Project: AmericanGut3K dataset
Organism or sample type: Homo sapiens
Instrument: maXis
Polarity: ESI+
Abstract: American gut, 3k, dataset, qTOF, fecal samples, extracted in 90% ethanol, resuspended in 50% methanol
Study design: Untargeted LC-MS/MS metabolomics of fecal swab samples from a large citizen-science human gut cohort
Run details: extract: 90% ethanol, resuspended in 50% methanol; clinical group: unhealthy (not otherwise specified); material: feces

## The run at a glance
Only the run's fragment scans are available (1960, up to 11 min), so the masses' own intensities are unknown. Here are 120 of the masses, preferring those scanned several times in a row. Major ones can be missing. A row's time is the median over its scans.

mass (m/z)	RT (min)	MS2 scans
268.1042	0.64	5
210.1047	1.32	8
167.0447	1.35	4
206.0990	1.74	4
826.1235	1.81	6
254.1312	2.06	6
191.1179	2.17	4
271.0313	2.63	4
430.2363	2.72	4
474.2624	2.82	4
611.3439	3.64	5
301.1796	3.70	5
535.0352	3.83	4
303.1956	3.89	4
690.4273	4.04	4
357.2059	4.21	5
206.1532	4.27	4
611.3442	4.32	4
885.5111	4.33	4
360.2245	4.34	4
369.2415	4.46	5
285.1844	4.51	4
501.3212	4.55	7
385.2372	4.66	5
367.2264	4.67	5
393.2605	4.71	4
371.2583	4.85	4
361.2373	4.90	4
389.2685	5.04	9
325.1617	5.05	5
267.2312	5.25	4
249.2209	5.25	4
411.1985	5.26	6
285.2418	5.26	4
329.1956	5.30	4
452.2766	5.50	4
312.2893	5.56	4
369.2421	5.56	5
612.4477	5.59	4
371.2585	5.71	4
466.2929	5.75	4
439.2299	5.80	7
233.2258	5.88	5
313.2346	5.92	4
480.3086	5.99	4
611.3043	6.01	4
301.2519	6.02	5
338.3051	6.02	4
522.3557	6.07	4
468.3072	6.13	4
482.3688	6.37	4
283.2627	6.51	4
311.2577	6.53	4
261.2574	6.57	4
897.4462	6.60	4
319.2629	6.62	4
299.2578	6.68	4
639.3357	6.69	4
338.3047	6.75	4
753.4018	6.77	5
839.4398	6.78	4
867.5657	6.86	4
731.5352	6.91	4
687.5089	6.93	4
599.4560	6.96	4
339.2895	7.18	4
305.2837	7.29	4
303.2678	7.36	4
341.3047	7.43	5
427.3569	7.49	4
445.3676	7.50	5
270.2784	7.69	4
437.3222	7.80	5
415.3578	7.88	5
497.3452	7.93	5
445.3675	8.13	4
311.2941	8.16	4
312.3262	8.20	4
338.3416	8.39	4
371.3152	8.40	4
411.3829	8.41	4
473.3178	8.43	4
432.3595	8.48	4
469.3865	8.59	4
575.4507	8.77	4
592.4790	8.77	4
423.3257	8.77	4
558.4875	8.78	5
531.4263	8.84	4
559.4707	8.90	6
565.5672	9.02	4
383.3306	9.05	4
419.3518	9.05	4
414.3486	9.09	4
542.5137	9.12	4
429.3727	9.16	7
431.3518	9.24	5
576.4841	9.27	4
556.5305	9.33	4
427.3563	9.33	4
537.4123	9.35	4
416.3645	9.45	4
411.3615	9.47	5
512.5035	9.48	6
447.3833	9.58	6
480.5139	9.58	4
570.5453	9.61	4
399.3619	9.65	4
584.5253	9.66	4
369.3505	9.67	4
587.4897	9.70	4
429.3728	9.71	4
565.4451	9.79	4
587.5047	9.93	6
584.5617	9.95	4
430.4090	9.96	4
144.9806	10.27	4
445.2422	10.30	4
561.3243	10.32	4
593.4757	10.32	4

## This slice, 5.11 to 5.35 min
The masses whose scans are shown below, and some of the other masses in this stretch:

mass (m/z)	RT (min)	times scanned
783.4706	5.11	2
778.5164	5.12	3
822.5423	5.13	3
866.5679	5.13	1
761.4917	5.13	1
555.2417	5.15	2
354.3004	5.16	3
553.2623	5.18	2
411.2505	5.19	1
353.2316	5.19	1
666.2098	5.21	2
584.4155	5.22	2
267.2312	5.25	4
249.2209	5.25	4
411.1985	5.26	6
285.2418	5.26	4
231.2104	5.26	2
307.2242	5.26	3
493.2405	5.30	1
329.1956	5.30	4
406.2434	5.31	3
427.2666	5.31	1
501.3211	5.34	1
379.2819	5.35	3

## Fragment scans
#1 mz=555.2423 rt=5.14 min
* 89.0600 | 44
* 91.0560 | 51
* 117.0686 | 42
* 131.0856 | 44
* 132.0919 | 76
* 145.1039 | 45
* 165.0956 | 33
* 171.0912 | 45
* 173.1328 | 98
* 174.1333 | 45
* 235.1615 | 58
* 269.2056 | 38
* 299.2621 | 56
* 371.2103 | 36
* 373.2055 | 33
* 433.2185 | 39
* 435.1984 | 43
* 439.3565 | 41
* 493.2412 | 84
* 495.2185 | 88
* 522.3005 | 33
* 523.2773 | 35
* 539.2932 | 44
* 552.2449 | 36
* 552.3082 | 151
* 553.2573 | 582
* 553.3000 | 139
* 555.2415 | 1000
Ion formula probably C25H40NaO12+. A better scan would help confirm this.

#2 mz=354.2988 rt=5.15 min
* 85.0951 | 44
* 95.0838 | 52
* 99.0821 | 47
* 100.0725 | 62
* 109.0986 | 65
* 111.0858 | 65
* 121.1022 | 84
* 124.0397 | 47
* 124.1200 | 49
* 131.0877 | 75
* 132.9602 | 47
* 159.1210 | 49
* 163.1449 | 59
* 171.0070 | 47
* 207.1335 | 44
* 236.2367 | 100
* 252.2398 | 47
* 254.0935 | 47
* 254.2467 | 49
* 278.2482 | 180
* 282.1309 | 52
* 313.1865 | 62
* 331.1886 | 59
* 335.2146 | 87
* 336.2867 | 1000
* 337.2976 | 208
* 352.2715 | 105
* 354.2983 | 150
Ion formula probably C21H40NO3+.
Annotated peaks: 124.0397 C6H6NO2+; 236.2367 C16H30N+; 254.2467 C16H32NO+; 278.2482 C18H32NO+ loss of C3H8O2; 336.2867 C21H38NO2+ loss of H2O; 354.2983 C21H40NO3+ (precursor)

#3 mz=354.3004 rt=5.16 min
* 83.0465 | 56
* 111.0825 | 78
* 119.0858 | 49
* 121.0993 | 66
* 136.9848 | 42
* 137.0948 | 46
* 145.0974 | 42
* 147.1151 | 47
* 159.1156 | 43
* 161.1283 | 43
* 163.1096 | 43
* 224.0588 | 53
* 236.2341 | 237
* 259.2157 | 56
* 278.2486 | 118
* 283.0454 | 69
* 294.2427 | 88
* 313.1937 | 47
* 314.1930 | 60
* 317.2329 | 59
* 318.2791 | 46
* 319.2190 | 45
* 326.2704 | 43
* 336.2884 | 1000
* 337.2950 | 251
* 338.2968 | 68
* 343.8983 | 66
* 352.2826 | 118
Likely formula C21H39NO3 ([M+H]+, ion C21H40NO3+).
Annotated peaks: 119.0858 C9H11+; 137.0948 C9H13O+; 159.1156 C12H15+; 294.2427 C18H32NO2+ loss of C3H8O; 318.2791 C21H36NO+ loss of 2 H2O; 336.2884 C21H38NO2+ loss of H2O

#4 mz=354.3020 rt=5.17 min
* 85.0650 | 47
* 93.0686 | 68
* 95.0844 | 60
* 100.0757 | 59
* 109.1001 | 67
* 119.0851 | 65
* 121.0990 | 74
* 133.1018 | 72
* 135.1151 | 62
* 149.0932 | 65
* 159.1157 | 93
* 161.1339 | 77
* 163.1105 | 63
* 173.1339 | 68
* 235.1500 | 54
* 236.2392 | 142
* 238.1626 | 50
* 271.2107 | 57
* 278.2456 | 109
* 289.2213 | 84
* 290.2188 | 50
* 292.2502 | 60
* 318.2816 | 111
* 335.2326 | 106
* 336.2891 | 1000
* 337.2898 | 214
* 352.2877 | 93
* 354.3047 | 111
Composition C21H40NO3+; not identified further. A better scan would help confirm this.
Annotated peaks: 85.0650 C5H9O+; 93.0686 C7H9+; 95.0844 C7H11+; 100.0757 C5H10NO+; 109.1001 C8H13+; 119.0851 C9H11+; 159.1157 C12H15+; 163.1105 C11H15O+; 278.2456 C18H32NO+ loss of C3H8O2; 336.2891 C21H38NO2+ loss of H2O

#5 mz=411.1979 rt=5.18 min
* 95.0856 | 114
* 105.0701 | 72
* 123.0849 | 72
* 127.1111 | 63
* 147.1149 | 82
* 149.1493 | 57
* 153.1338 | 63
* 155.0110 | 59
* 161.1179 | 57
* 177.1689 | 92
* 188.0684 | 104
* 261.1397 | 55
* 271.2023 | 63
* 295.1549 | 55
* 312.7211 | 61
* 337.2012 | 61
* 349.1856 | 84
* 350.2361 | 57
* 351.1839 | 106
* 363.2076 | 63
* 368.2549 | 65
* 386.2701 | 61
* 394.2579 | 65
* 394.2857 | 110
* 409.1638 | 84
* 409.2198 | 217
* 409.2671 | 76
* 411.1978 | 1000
Ion formula probably C19H32NaO8+. A better scan would help confirm this.

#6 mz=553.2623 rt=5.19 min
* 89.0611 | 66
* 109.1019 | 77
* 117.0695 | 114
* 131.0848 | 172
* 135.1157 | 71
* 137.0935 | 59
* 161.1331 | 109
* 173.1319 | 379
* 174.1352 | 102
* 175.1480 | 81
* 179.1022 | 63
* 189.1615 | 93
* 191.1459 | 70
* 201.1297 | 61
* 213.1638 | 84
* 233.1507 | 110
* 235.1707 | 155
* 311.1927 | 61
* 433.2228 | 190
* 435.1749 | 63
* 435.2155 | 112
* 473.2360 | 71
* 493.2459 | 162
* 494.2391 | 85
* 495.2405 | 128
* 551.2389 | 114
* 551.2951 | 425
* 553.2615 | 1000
Ion formula probably C26H42NaO11+. A better scan would help confirm this.

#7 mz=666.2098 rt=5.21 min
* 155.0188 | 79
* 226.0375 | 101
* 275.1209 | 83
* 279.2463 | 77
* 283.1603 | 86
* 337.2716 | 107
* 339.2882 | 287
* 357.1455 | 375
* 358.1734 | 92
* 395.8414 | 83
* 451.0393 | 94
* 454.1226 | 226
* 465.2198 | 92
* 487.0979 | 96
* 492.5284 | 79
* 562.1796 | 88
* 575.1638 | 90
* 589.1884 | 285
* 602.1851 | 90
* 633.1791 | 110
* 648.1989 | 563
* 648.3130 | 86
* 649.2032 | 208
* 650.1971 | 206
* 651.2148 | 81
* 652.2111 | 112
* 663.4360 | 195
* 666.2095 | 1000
Candidate ion formulas, none certain: C30H37FN3O11S+, score 0.80; C22H41N3O18P+, score 0.20. If right, neutral C30H36FN3O11S, [M+H]+. Assuming C30H37FN3O11S+: assigned ions: 648.1989 C30H35FN3O10S+, 451.0393 C18H12FN2O11+, 283.1603 C18H20FN2+, 226.0375 C6H12NO6S+. Losses from the precursor: H2O to 648.1989.

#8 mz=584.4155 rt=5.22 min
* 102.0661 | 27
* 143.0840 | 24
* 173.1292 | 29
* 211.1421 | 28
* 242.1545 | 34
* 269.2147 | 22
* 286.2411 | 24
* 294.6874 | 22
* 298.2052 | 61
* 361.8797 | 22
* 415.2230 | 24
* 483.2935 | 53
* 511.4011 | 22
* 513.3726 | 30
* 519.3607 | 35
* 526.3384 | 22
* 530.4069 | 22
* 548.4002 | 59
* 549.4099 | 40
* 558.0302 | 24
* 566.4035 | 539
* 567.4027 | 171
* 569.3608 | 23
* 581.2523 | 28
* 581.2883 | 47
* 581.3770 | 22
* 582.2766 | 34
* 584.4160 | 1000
Ion formula probably C32H58NO8+.
Annotated peaks: 143.0840 C11H11+; 242.1545 C16H20NO+; 483.2935 C26H43O8+; 526.3384 C28H48NO8+ loss of C4H10; 566.4035 C32H56NO7+ loss of H2O; 584.4160 C32H58NO8+ (precursor)
Candidates for C32H57NO8 [M+H]+, with the chance of each: COC1CC2CC(O)CCC2(C)C2CCC3(C)C(C(C)CCC(=O)N(C)CC(O)C(O)C(O)C(O)CO)CCC3C12: 10%; CC1CCC(OC(O)CC2CC(N(C)C)C3CC4CC5CC(C)C(C(C)O)C(O)C5(O)C(O)C4C(O)C3C2O)CC1: 9%; other: 81%

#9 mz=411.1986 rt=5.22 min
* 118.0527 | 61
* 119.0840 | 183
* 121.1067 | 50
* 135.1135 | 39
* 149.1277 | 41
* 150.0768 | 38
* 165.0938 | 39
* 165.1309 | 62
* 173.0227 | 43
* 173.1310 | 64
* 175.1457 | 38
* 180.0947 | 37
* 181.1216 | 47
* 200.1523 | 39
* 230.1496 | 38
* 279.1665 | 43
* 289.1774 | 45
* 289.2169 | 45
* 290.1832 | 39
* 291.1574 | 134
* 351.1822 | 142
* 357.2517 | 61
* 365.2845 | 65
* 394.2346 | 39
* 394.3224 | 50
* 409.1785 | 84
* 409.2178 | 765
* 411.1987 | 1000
Ion formula probably C19H32NaO8+.

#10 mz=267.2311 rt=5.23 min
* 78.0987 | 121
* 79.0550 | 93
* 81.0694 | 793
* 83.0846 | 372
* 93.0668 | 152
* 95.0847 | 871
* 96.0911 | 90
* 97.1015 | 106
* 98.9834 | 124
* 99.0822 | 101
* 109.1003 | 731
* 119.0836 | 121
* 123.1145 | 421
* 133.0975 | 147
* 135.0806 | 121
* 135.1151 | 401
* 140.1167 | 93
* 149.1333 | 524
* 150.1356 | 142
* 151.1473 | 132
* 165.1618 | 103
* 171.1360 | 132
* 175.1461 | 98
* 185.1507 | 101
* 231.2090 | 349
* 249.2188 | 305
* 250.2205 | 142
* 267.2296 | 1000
Composition C17H31O2+; not identified further.
Annotated peaks: 81.0694 C6H9+; 83.0846 C6H11+; 95.0847 C7H11+; 97.1015 C7H13+; 109.1003 C8H13+; 135.0806 C9H11O+; 151.1473 C11H19+; 231.2090 C17H27+ loss of 2 H2O; 249.2188 C17H29O+ loss of H2O; 267.2296 C17H31O2+ (precursor)

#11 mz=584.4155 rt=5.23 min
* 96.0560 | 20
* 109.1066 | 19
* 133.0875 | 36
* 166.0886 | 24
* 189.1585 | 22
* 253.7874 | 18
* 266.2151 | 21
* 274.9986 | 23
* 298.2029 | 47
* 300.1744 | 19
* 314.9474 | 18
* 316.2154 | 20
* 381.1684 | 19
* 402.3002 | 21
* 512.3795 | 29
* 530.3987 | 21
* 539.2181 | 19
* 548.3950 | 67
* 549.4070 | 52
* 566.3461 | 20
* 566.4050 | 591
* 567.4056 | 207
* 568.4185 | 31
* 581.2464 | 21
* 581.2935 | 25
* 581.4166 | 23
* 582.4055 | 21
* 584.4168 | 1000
Ion formula probably C32H58NO8+. A better scan would help confirm this.
Annotated peaks: 548.3950 C32H54NO6+ loss of 2 H2O; 566.4050 C32H56NO7+ loss of H2O; 584.4168 C32H58NO8+ (precursor)
Candidates for C32H57NO8 [M+H]+, with the chance of each: COC1CC2CC(O)CCC2(C)C2CCC3(C)C(C(C)CCC(=O)N(C)CC(O)C(O)C(O)C(O)CO)CCC3C12: 7%; CC1CCC(OC(O)CC2CC(N(C)C)C3CC4CC5CC(C)C(C(C)O)C(O)C5(O)C(O)C4C(O)C3C2O)CC1: 6%; other: 87%

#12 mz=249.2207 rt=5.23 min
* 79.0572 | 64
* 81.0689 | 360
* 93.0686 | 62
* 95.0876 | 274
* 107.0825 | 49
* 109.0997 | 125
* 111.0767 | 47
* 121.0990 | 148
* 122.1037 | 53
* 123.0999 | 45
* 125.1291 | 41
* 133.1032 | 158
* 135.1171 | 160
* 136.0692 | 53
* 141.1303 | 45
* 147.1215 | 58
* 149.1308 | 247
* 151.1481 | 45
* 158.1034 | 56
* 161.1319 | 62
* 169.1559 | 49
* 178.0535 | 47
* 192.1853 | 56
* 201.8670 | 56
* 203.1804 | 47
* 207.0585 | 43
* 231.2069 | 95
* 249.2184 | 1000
By mass alone: 161.1319 C12H17+, 151.1481 C11H19+, 135.1171 C10H15+, 81.0689 C6H9+.

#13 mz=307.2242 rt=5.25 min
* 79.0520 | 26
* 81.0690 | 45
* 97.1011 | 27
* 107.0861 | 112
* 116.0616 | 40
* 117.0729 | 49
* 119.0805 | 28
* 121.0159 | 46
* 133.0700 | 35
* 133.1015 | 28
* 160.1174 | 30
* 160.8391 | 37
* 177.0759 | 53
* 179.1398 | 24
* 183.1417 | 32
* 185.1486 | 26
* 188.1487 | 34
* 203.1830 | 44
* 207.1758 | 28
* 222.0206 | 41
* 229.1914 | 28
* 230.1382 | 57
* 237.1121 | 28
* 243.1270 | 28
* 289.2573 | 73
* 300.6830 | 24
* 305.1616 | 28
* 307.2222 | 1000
By mass alone: 107.0861 C8H11+, 97.1011 C7H13+, 81.0690 C6H9+.

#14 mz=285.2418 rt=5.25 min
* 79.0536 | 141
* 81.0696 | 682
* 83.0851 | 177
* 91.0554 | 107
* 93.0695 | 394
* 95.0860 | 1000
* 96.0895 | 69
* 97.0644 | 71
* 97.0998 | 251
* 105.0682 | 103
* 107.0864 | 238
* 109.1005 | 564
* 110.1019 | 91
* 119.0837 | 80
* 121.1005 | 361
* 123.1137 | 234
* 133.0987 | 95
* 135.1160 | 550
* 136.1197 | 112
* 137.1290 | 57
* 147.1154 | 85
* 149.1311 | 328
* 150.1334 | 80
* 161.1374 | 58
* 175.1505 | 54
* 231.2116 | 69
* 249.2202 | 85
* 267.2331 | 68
Composition C17H33O3+; not identified further.
Annotated peaks: 79.0536 C6H7+; 81.0696 C6H9+; 83.0851 C6H11+; 93.0695 C7H9+; 95.0860 C7H11+; 97.0644 C6H9O+; 97.0998 C7H13+; 109.1005 C8H13+; 121.1005 C9H13+; 135.1160 C10H15+; 147.1154 C11H15+; 149.1311 C11H17+; 249.2202 C17H29O+ loss of 2 H2O

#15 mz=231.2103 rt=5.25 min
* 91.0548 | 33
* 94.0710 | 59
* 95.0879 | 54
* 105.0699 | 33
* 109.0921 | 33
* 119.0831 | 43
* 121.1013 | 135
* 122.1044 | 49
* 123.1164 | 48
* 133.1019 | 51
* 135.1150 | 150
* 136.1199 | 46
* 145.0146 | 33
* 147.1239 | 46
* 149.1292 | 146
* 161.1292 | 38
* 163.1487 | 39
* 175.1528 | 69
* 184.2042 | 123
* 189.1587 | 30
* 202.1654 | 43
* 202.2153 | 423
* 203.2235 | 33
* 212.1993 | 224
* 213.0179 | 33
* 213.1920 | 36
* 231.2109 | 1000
Ion formula probably C17H27+. A better scan would help confirm this.

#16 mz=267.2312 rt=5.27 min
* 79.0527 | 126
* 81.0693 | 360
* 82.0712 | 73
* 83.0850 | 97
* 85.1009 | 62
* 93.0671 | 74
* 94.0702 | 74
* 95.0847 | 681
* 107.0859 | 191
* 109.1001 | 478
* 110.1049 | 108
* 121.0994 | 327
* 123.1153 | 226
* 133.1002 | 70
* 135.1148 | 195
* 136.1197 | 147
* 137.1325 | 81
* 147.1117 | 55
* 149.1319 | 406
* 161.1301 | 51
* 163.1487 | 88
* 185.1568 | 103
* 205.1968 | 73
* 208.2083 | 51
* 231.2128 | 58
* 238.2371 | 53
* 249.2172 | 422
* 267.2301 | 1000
Composition C17H31O2+; not identified further. A better scan would help confirm this.
Annotated peaks: 81.0693 C6H9+; 83.0850 C6H11+; 85.1009 C6H13+; 95.0847 C7H11+; 107.0859 C8H11+; 109.1001 C8H13+; 133.1002 C10H13+; 137.1325 C10H17+; 149.1319 C11H17+; 267.2301 C17H31O2+ (precursor)

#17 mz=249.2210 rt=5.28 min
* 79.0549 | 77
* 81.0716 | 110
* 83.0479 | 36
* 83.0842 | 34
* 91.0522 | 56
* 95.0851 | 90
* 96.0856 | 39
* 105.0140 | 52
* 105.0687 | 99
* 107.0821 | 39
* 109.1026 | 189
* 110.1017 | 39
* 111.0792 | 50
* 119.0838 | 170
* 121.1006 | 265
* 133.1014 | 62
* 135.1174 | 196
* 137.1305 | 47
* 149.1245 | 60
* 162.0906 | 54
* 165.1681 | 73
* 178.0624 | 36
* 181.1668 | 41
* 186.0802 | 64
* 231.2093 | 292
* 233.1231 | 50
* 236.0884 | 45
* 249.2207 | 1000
Likely formula C17H28O ([M+H]+, ion C17H29O+).

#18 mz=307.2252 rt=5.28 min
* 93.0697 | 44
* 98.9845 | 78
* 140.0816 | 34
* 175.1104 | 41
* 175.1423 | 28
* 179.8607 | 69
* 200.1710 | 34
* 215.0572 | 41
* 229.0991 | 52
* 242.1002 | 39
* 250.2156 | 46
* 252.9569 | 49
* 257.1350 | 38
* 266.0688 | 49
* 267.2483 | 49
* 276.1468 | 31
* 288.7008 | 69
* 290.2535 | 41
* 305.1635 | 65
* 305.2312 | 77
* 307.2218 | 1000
Composition C17H32NaO3+; not identified further. Another ion of the same compound would help confirm this.

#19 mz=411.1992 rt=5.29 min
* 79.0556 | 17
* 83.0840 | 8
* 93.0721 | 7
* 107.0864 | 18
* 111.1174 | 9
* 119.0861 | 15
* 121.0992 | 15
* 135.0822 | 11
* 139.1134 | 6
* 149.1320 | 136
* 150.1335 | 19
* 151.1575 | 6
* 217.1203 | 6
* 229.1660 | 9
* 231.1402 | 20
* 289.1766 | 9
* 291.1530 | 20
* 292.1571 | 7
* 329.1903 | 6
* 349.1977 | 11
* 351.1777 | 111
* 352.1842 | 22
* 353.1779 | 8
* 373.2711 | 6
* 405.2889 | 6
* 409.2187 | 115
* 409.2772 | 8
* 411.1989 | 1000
Ion formula probably C19H32NaO8+. A better scan would help confirm this.
Annotated peaks: 111.1174 C8H15+; 119.0861 C9H11+; 149.1320 C11H17+; 289.1766 C16H26NaO3+; 329.1903 C15H30NaO6+ loss of C4H2O2; 349.1977 C18H30NaO5+ loss of CH2O3; 411.1989 C19H32NaO8+ (precursor)

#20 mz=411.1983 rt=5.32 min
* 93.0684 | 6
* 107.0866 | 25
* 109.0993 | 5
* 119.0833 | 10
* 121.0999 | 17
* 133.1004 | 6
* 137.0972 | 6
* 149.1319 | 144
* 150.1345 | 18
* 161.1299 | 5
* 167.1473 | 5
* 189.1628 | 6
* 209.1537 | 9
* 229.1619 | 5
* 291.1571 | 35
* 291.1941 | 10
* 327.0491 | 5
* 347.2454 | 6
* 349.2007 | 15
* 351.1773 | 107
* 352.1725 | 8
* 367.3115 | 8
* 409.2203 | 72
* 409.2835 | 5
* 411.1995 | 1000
Likely formula C19H32O8 ([M+Na]+, ion C19H32NaO8+).
Annotated peaks: 121.0999 C9H13+; 133.1004 C10H13+; 149.1319 C11H17+; 189.1628 C14H21+; 209.1537 C13H21O2+; 291.1941 C18H27O3+; 351.1773 C17H28NaO6+ loss of C2H4O2; 411.1995 C19H32NaO8+ (precursor)

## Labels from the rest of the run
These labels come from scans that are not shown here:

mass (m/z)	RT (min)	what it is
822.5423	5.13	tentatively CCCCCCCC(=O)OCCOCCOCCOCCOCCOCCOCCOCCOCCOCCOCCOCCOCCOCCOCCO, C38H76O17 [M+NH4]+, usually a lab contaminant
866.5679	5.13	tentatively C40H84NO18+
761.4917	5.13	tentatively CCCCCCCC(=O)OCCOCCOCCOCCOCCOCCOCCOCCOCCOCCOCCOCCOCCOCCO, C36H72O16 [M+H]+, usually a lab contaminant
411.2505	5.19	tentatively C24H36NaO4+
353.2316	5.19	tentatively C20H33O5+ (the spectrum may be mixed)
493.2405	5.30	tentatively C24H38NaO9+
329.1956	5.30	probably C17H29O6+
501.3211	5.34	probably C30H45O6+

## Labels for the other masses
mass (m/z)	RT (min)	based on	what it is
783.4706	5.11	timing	probably [M+Na]+ of the molecule that gives 761.4917 (C36H72O16), usually a lab contaminant
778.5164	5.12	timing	probably [M+NH4]+ of the molecule that gives 761.4917 (C36H72O16), usually a lab contaminant
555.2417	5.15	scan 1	tentatively C25H40NaO12+
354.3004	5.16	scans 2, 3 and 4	probably C21H39NO3 [M+H]+
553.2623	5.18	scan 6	tentatively C26H42NaO11+
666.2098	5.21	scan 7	unknown
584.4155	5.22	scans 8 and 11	tentatively C32H58NO8+
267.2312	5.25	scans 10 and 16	C17H31O2+
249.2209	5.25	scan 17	probably C17H28O [M+H]+
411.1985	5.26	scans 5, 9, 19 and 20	probably C19H32O8 [M+Na]+
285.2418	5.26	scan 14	C17H33O3+
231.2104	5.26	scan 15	tentatively C17H27+
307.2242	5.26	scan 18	probably C17H32NaO3+
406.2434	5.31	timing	probably [M+NH4]+ of the molecule that gives 411.1985 (C19H32O8)
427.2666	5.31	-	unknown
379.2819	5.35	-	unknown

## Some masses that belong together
- At 5.13 min, 3 masses probably come from one molecule, tentatively CCCCCCCC(=O)OCCOCCOCCOCCOCCOCCOCCOCCOCCOCCOCCOCCOCCOCCO (C36H72O16), usually a lab contaminant: 761.4917 [M+H]+, 783.4706 [M+Na]+ and 778.5164 [M+NH4]+.
- At 5.26 min, 2 masses probably come from one molecule, C19H32O8: 411.1985 [M+Na]+ and 406.2434 [M+NH4]+.